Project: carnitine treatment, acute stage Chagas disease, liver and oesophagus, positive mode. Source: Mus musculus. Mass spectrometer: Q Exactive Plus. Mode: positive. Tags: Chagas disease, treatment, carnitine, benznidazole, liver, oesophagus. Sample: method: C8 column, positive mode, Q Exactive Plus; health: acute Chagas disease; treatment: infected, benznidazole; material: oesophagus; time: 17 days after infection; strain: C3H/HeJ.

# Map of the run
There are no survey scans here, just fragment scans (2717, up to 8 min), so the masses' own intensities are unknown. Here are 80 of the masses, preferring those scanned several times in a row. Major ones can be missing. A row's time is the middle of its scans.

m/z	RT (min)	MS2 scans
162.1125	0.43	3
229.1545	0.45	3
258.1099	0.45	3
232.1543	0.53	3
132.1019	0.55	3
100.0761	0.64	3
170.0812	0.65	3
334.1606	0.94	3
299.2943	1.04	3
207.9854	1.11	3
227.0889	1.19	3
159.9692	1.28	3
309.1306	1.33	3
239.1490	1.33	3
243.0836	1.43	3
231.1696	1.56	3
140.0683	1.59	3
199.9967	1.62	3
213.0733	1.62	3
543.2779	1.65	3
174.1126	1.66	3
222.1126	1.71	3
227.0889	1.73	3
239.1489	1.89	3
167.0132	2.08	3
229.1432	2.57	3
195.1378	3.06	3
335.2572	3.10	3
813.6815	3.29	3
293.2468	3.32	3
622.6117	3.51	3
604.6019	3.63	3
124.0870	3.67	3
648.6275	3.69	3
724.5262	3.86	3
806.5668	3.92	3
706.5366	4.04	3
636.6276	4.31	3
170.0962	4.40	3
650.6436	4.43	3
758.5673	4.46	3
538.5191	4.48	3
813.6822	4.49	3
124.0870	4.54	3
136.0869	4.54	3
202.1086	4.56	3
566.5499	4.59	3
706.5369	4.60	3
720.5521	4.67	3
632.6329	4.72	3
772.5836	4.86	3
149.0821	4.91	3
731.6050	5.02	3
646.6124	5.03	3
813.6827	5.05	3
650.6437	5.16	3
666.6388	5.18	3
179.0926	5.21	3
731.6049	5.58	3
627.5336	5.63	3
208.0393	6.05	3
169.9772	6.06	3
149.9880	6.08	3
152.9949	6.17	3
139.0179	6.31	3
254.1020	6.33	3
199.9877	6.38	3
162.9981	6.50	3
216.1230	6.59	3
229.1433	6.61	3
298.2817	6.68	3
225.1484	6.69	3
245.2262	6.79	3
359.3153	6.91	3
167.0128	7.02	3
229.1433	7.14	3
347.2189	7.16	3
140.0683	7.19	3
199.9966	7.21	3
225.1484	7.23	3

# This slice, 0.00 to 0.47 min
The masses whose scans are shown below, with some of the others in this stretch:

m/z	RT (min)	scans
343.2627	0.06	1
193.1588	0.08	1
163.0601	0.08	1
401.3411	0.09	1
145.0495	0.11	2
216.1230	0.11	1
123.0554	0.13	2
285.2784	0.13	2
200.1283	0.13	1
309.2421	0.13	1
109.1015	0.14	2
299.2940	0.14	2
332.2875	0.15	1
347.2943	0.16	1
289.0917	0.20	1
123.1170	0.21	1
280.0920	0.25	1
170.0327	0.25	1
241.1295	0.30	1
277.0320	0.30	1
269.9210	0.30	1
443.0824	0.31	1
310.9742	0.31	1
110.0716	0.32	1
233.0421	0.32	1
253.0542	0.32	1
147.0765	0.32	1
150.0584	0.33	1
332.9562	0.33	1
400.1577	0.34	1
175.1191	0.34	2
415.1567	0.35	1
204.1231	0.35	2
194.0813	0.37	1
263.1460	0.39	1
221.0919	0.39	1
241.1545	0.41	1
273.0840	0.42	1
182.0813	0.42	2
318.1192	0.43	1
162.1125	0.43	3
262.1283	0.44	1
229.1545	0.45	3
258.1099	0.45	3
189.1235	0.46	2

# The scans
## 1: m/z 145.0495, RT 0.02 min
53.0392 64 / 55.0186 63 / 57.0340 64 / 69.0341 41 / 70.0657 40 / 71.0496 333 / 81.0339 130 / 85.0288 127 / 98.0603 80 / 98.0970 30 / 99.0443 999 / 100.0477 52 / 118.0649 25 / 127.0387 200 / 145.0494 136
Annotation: Level 3: related to the [M+H-H2O]+ ion of Monomethyl glutaric acid, COC(=O)CCCC(=O)O, with +O (+15.9949 Da). 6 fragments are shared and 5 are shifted. That gives C6H9O4+. Most simply an extra oxygen (hydroxylated or oxidized form), position undetermined. The link is tentative.
Fragment ions:
m/z 53.0392 C4H5+ loss of C2H4O4
m/z 55.0186 C3H3O+ loss of C3H6O3
m/z 57.0340 C3H5O+ loss of C3H4O3
m/z 69.0341 C4H5O+ loss of C2H4O3
m/z 71.0496 C4H7O+ loss of C2H2O3
m/z 81.0339 C5H5O+ loss of CH2O2 + H2O
m/z 85.0288 C4H5O2+ loss of C2H4O2
m/z 99.0443 C5H7O2+ loss of CH2O2
m/z 127.0387 C6H7O3+ loss of H2O
m/z 145.0494 C6H9O4+ precursor

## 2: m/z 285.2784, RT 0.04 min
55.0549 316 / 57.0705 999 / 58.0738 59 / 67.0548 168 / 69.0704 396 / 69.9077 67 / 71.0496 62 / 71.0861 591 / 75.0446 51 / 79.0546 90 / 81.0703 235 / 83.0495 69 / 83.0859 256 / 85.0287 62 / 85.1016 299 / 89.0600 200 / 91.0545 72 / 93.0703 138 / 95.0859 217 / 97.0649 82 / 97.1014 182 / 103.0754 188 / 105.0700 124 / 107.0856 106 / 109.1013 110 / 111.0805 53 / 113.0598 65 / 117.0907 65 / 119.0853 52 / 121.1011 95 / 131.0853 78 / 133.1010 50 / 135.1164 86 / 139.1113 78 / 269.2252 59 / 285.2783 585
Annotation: Composition C18H37O2+; not identified further.
Fragment ions:
m/z 55.0549 C4H7+
m/z 57.0705 C4H9+
m/z 67.0548 C5H7+
m/z 69.0704 C5H9+
m/z 71.0496 C4H7O+
m/z 71.0861 C5H11+
m/z 75.0446 C3H7O2+
m/z 79.0546 C6H7+
m/z 81.0703 C6H9+
m/z 83.0495 C5H7O+
m/z 83.0859 C6H11+
m/z 85.1016 C6H13+
m/z 93.0703 C7H9+
m/z 95.0859 C7H11+
m/z 97.0649 C6H9O+
m/z 97.1014 C7H13+
m/z 103.0754 C5H11O2+
m/z 107.0856 C8H11+
m/z 109.1013 C8H13+
m/z 111.0805 C7H11O+
m/z 117.0907 C6H13O2+
m/z 135.1164 C10H15+
m/z 139.1113 C9H15O+
m/z 285.2783 C18H37O2+ precursor

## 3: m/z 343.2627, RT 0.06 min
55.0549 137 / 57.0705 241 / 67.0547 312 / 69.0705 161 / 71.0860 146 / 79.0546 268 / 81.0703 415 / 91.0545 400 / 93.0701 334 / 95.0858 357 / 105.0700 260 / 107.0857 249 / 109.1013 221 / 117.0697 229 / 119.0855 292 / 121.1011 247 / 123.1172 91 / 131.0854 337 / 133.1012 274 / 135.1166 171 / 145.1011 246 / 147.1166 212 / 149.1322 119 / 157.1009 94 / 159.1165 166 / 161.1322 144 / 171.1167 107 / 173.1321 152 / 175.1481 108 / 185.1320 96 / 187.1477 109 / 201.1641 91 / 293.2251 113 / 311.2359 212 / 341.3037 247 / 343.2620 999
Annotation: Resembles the [M+H]+ spectrum of 2-Androstenone (CC12CCC3C(CCC4CC=CCC43C)C1CCC2=O, m/z 273.2213); the precursor differs by +C4H6O. 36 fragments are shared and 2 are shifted. That gives C23H34O2 ([M+H]+). Treat the relationship as a lead only.
Fragment ions:
m/z 55.0549 C4H7+
m/z 57.0705 C4H9+
m/z 67.0547 C5H7+
m/z 69.0705 C5H9+
m/z 79.0546 C6H7+
m/z 81.0703 C6H9+
m/z 91.0545 C7H7+
m/z 93.0701 C7H9+
m/z 95.0858 C7H11+
m/z 105.0700 C8H9+
m/z 107.0857 C8H11+
m/z 109.1013 C8H13+
m/z 117.0697 C9H9+
m/z 119.0855 C9H11+
m/z 123.1172 C9H15+
m/z 131.0854 C10H11+
m/z 133.1012 C10H13+
m/z 135.1166 C10H15+
m/z 145.1011 C11H13+
m/z 147.1166 C11H15+
m/z 149.1322 C11H17+
m/z 157.1009 C12H13+
m/z 159.1165 C12H15+
m/z 161.1322 C12H17+
m/z 171.1167 C13H15+
m/z 173.1321 C13H17+
m/z 175.1481 C13H19+
m/z 185.1320 C14H17+
m/z 187.1477 C14H19+
m/z 201.1641 C15H21+
m/z 343.2620 C23H35O2+ precursor

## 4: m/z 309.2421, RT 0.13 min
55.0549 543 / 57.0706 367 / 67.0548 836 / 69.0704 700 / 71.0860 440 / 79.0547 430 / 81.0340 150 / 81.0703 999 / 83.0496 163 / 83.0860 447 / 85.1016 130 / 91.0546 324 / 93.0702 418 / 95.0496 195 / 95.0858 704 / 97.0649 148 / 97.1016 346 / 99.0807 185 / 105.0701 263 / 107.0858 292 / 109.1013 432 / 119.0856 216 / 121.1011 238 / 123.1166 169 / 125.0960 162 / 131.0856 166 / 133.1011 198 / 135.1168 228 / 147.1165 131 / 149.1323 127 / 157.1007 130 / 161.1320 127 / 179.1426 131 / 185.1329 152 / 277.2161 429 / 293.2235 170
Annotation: Composition C19H33O3+; not identified further. Likely class: Fatty Acyls.
Fragment ions:
m/z 55.0549 C4H7+
m/z 57.0706 C4H9+
m/z 67.0548 C5H7+
m/z 69.0704 C5H9+
m/z 71.0860 C5H11+
m/z 79.0547 C6H7+
m/z 81.0340 C5H5O+
m/z 81.0703 C6H9+
m/z 83.0496 C5H7O+
m/z 83.0860 C6H11+
m/z 85.1016 C6H13+
m/z 91.0546 C7H7+
m/z 93.0702 C7H9+
m/z 95.0496 C6H7O+
m/z 95.0858 C7H11+
m/z 97.0649 C6H9O+
m/z 97.1016 C7H13+
m/z 99.0807 C6H11O+
m/z 105.0701 C8H9+
m/z 107.0858 C8H11+
m/z 109.1013 C8H13+
m/z 119.0856 C9H11+
m/z 123.1166 C9H15+
m/z 125.0960 C8H13O+
m/z 131.0856 C10H11+
m/z 133.1011 C10H13+
m/z 135.1168 C10H15+
m/z 147.1165 C11H15+
m/z 149.1323 C11H17+
m/z 157.1007 C12H13+
m/z 161.1320 C12H17+
m/z 179.1426 C12H19O+
m/z 277.2161 C18H29O2+ loss of CH4O

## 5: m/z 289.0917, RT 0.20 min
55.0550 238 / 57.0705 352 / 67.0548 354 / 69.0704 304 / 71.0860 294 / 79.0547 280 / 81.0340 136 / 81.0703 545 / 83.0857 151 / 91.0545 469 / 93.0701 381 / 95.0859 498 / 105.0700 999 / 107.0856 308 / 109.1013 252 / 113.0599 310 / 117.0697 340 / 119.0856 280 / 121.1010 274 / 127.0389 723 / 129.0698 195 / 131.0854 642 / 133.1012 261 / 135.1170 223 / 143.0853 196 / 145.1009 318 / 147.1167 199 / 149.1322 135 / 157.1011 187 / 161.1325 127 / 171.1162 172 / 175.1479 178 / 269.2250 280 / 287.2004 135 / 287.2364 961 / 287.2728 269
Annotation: Composition C12H17O8+; not identified further.
Fragment ions:
m/z 55.0550 C4H7+
m/z 57.0705 C4H9+
m/z 67.0548 C5H7+
m/z 69.0704 C5H9+
m/z 71.0860 C5H11+
m/z 79.0547 C6H7+
m/z 81.0340 C5H5O+
m/z 81.0703 C6H9+
m/z 83.0857 C6H11+
m/z 91.0545 C7H7+
m/z 93.0701 C7H9+
m/z 95.0859 C7H11+
m/z 105.0700 C8H9+
m/z 107.0856 C8H11+
m/z 109.1013 C8H13+
m/z 113.0599 C6H9O2+
m/z 117.0697 C9H9+
m/z 119.0856 C9H11+
m/z 127.0389 C6H7O3+
m/z 129.0698 C10H9+
m/z 131.0854 C10H11+
m/z 133.1012 C10H13+
m/z 143.0853 C11H11+

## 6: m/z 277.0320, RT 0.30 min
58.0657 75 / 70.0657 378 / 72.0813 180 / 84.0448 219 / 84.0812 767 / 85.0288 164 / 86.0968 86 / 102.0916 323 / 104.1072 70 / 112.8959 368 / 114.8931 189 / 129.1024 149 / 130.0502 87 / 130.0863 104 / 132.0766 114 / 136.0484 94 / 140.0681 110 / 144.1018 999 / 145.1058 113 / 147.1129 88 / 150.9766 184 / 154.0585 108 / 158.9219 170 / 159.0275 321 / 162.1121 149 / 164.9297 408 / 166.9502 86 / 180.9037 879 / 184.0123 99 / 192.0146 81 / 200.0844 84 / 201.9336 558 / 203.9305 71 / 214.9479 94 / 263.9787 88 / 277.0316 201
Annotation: Small ions: 130.0502 C5H8NO3+, 85.0288 C4H5O2+, 84.0448 C4H6NO+, 72.0813 C4H10N+, 70.0657 C4H8N+, 58.0657 C3H8N+. Often a marker: 84.0448 (glutamate or glutamine fragment), 70.0657 (proline immonium); isomers are possible.

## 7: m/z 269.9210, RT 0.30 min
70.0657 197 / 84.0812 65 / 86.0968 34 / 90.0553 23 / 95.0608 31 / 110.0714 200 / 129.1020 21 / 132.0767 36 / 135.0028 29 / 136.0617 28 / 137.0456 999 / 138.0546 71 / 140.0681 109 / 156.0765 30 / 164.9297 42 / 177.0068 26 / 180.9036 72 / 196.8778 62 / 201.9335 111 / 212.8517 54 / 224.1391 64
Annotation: Unassigned.

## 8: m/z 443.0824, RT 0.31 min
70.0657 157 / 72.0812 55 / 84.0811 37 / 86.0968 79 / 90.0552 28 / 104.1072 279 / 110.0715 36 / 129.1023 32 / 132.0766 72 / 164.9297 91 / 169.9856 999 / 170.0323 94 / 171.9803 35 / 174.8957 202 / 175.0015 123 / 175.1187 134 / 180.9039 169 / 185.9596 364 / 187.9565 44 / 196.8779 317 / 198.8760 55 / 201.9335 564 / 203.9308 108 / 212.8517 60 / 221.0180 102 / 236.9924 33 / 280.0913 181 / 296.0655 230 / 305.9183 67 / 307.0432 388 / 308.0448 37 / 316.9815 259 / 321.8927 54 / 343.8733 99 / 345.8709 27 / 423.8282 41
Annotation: Reads as inorganic or metal-containing ion.

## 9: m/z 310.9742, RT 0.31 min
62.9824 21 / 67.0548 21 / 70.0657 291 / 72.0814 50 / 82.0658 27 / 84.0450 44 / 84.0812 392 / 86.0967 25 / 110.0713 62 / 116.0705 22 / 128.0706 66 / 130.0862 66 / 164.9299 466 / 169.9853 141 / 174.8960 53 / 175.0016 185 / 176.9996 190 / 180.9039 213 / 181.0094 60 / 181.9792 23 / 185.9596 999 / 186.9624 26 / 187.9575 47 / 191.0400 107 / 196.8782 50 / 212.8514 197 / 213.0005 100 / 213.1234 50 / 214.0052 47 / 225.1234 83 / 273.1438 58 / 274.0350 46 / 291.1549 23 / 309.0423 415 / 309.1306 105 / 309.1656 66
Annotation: Small ions: 110.0713 C5H8N3+, 84.0812 C5H10N+, 70.0657 C4H8N+. Often a marker: 84.0812 (lysine or pipecolate immonium), 70.0657 (proline immonium); isomers are possible.

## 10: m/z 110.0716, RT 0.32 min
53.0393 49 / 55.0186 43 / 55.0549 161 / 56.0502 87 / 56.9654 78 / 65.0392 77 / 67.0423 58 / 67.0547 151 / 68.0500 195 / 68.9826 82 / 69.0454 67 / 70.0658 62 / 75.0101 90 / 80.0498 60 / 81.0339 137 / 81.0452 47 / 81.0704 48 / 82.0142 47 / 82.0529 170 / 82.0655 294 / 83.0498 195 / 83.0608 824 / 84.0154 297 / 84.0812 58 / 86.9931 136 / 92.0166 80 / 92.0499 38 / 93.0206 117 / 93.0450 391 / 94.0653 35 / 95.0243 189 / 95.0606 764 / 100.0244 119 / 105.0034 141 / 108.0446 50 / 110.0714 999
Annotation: C5H8N3+; most likely C5H7N3 as [M+H]+. No structure assigned.

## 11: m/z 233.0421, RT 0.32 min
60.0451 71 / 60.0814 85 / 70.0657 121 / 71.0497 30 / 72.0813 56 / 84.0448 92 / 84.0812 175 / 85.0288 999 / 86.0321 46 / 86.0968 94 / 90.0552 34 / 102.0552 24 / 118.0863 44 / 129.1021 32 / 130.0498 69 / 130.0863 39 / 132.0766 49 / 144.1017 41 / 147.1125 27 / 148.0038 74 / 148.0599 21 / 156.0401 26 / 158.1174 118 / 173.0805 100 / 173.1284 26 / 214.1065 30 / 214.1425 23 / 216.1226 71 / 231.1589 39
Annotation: Small ions: 130.0498 C5H8NO3+, 85.0288 C4H5O2+, 84.0812 C5H10N+, 84.0448 C4H6NO+, 72.0813 C4H10N+, 70.0657 C4H8N+, 60.0451 C2H6NO+. Often a marker: 85.0288 (the acylcarnitine marker), 84.0812 (lysine or pipecolate immonium); isomers are possible.

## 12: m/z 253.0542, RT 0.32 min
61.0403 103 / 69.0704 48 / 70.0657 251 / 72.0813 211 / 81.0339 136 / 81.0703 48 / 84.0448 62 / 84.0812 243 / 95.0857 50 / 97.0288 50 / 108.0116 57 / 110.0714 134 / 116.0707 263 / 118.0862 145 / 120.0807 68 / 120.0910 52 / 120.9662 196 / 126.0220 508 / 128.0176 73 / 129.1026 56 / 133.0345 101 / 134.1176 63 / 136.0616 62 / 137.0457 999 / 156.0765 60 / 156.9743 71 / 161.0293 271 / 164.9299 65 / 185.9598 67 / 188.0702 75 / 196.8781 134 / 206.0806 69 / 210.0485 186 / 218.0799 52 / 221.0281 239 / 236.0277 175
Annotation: Precursor loses NH3 to 236.0277, CH4O to 221.0281, HNCO to 210.0485. Small ions: 156.0765 C6H10N3O2+, 95.0857 C7H11+, 81.0339 C5H5O+.

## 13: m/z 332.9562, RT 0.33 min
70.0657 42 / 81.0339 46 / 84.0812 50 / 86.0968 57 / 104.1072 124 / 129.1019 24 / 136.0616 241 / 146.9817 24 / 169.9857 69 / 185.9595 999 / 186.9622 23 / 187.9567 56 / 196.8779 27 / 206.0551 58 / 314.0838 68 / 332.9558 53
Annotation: Small ions: 104.1072 C5H14NO+, 86.0968 C5H12N+.

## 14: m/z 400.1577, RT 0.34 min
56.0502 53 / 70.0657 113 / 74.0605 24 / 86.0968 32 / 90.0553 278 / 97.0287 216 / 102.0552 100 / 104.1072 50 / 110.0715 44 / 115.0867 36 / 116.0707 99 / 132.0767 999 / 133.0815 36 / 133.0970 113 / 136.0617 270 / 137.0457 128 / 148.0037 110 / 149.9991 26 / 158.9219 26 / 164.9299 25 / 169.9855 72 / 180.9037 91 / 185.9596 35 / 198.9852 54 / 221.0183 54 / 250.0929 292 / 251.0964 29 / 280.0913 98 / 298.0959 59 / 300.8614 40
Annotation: Small ions: 133.0970 C5H13N2O2+, 116.0707 C5H10NO2+, 102.0552 C4H8NO2+, 97.0287 C5H5O2+, 90.0553 C3H8NO2+, 70.0657 C4H8N+, 56.0502 C3H6N+.

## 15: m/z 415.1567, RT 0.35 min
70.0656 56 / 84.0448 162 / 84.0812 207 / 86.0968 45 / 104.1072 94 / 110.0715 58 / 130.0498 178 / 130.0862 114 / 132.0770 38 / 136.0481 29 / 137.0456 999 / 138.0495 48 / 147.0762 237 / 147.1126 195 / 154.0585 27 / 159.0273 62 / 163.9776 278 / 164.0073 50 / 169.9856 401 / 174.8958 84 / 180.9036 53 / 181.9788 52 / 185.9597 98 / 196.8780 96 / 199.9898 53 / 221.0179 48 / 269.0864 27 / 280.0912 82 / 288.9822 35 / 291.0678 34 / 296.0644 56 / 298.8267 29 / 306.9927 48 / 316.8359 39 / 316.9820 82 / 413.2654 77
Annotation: Small ions: 147.1126 C6H15N2O2+, 147.0762 C5H11N2O3+, 130.0498 C5H8NO3+, 110.0715 C5H8N3+, 104.1072 C5H14NO+, 84.0812 C5H10N+, 84.0448 C4H6NO+, 70.0656 C4H8N+. Often a marker: 84.0812 (lysine or pipecolate immonium), 84.0448 (glutamate or glutamine fragment); isomers are possible.

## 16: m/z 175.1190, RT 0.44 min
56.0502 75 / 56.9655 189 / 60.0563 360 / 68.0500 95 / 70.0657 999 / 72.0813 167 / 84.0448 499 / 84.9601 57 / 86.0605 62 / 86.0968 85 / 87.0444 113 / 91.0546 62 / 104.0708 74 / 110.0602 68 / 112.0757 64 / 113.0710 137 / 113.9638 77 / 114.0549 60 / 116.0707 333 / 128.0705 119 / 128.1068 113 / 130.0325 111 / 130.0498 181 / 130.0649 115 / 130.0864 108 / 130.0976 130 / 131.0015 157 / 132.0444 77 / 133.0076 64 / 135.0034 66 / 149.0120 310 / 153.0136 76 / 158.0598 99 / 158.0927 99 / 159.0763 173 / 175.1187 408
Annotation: Tentatively Arginine, NC(N)=NCCCC(N)C(=O)O (C6H14N4O2, [M+H]+). Likely class: Carboxylic acids and derivatives.
Structure candidates for C6H14N4O2 [M+H]+, most likely first:
Arginine, NC(N)=NCCCC(N)C(=O)O, p=0.51
something else, p=0.49
Fragment ions:
m/z 56.0502 C3H6N+
m/z 68.0500 C4H6N+
m/z 70.0657 C4H8N+
m/z 72.0813 C4H10N+
m/z 84.0448 C4H6NO+ loss of C2H9N3O
m/z 86.0605 C4H8NO+ loss of C2H7N3O
m/z 86.0968 C5H12N+ loss of CH3N3O2
m/z 87.0444 C4H7O2+ loss of C2H8N4
m/z 104.0708 C4H10NO2+ loss of C2H5N3
m/z 113.0710 C5H9N2O+ loss of CH6N2O
m/z 114.0549 C5H8NO2+ loss of CH7N3
m/z 116.0707 C5H10NO2+ loss of CH5N3
m/z 130.0976 C5H12N3O+ loss of CH3NO
m/z 158.0927 C6H12N3O2+ loss of NH3
m/z 175.1187 C6H15N4O2+ precursor

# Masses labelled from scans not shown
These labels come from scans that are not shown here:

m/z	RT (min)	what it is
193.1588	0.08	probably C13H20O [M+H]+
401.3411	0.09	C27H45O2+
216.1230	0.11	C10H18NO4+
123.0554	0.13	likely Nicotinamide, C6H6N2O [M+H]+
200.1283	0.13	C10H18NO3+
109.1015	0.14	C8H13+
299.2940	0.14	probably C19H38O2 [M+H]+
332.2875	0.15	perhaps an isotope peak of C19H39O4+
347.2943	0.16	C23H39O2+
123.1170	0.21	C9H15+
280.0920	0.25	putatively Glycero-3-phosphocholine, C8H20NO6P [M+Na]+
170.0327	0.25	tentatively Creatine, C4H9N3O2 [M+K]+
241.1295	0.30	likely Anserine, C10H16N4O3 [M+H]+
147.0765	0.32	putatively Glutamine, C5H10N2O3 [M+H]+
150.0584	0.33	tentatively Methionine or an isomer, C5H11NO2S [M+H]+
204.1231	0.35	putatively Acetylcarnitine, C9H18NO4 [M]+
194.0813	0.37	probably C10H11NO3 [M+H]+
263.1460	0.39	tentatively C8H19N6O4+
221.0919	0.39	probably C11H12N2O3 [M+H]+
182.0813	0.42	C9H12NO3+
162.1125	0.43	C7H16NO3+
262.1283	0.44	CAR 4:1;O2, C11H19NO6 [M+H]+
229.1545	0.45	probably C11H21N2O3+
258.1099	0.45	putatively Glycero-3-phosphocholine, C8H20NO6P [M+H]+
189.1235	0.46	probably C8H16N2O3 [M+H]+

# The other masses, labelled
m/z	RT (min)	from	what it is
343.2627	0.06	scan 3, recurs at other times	probably C23H34O2 [M+H]+ (perhaps background, or a peak's tail)
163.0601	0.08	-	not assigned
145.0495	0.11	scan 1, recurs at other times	C6H9O4+ (perhaps background, or a peak's tail)
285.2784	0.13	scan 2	C18H37O2+
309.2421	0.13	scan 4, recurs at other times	C19H33O3+ (perhaps background, or a peak's tail)
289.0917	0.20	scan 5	C12H17O8+
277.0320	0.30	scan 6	not assigned
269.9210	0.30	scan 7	not assigned
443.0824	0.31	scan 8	probably an inorganic or metal-containing ion
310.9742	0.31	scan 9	not assigned
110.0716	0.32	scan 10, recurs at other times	probably C5H7N3 [M+H]+ (perhaps background, or a peak's tail)
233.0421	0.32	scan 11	not assigned
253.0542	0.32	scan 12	not assigned
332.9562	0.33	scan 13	not assigned
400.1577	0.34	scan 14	not assigned
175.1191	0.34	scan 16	tentatively Arginine, C6H14N4O2 [M+H]+
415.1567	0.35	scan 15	not assigned
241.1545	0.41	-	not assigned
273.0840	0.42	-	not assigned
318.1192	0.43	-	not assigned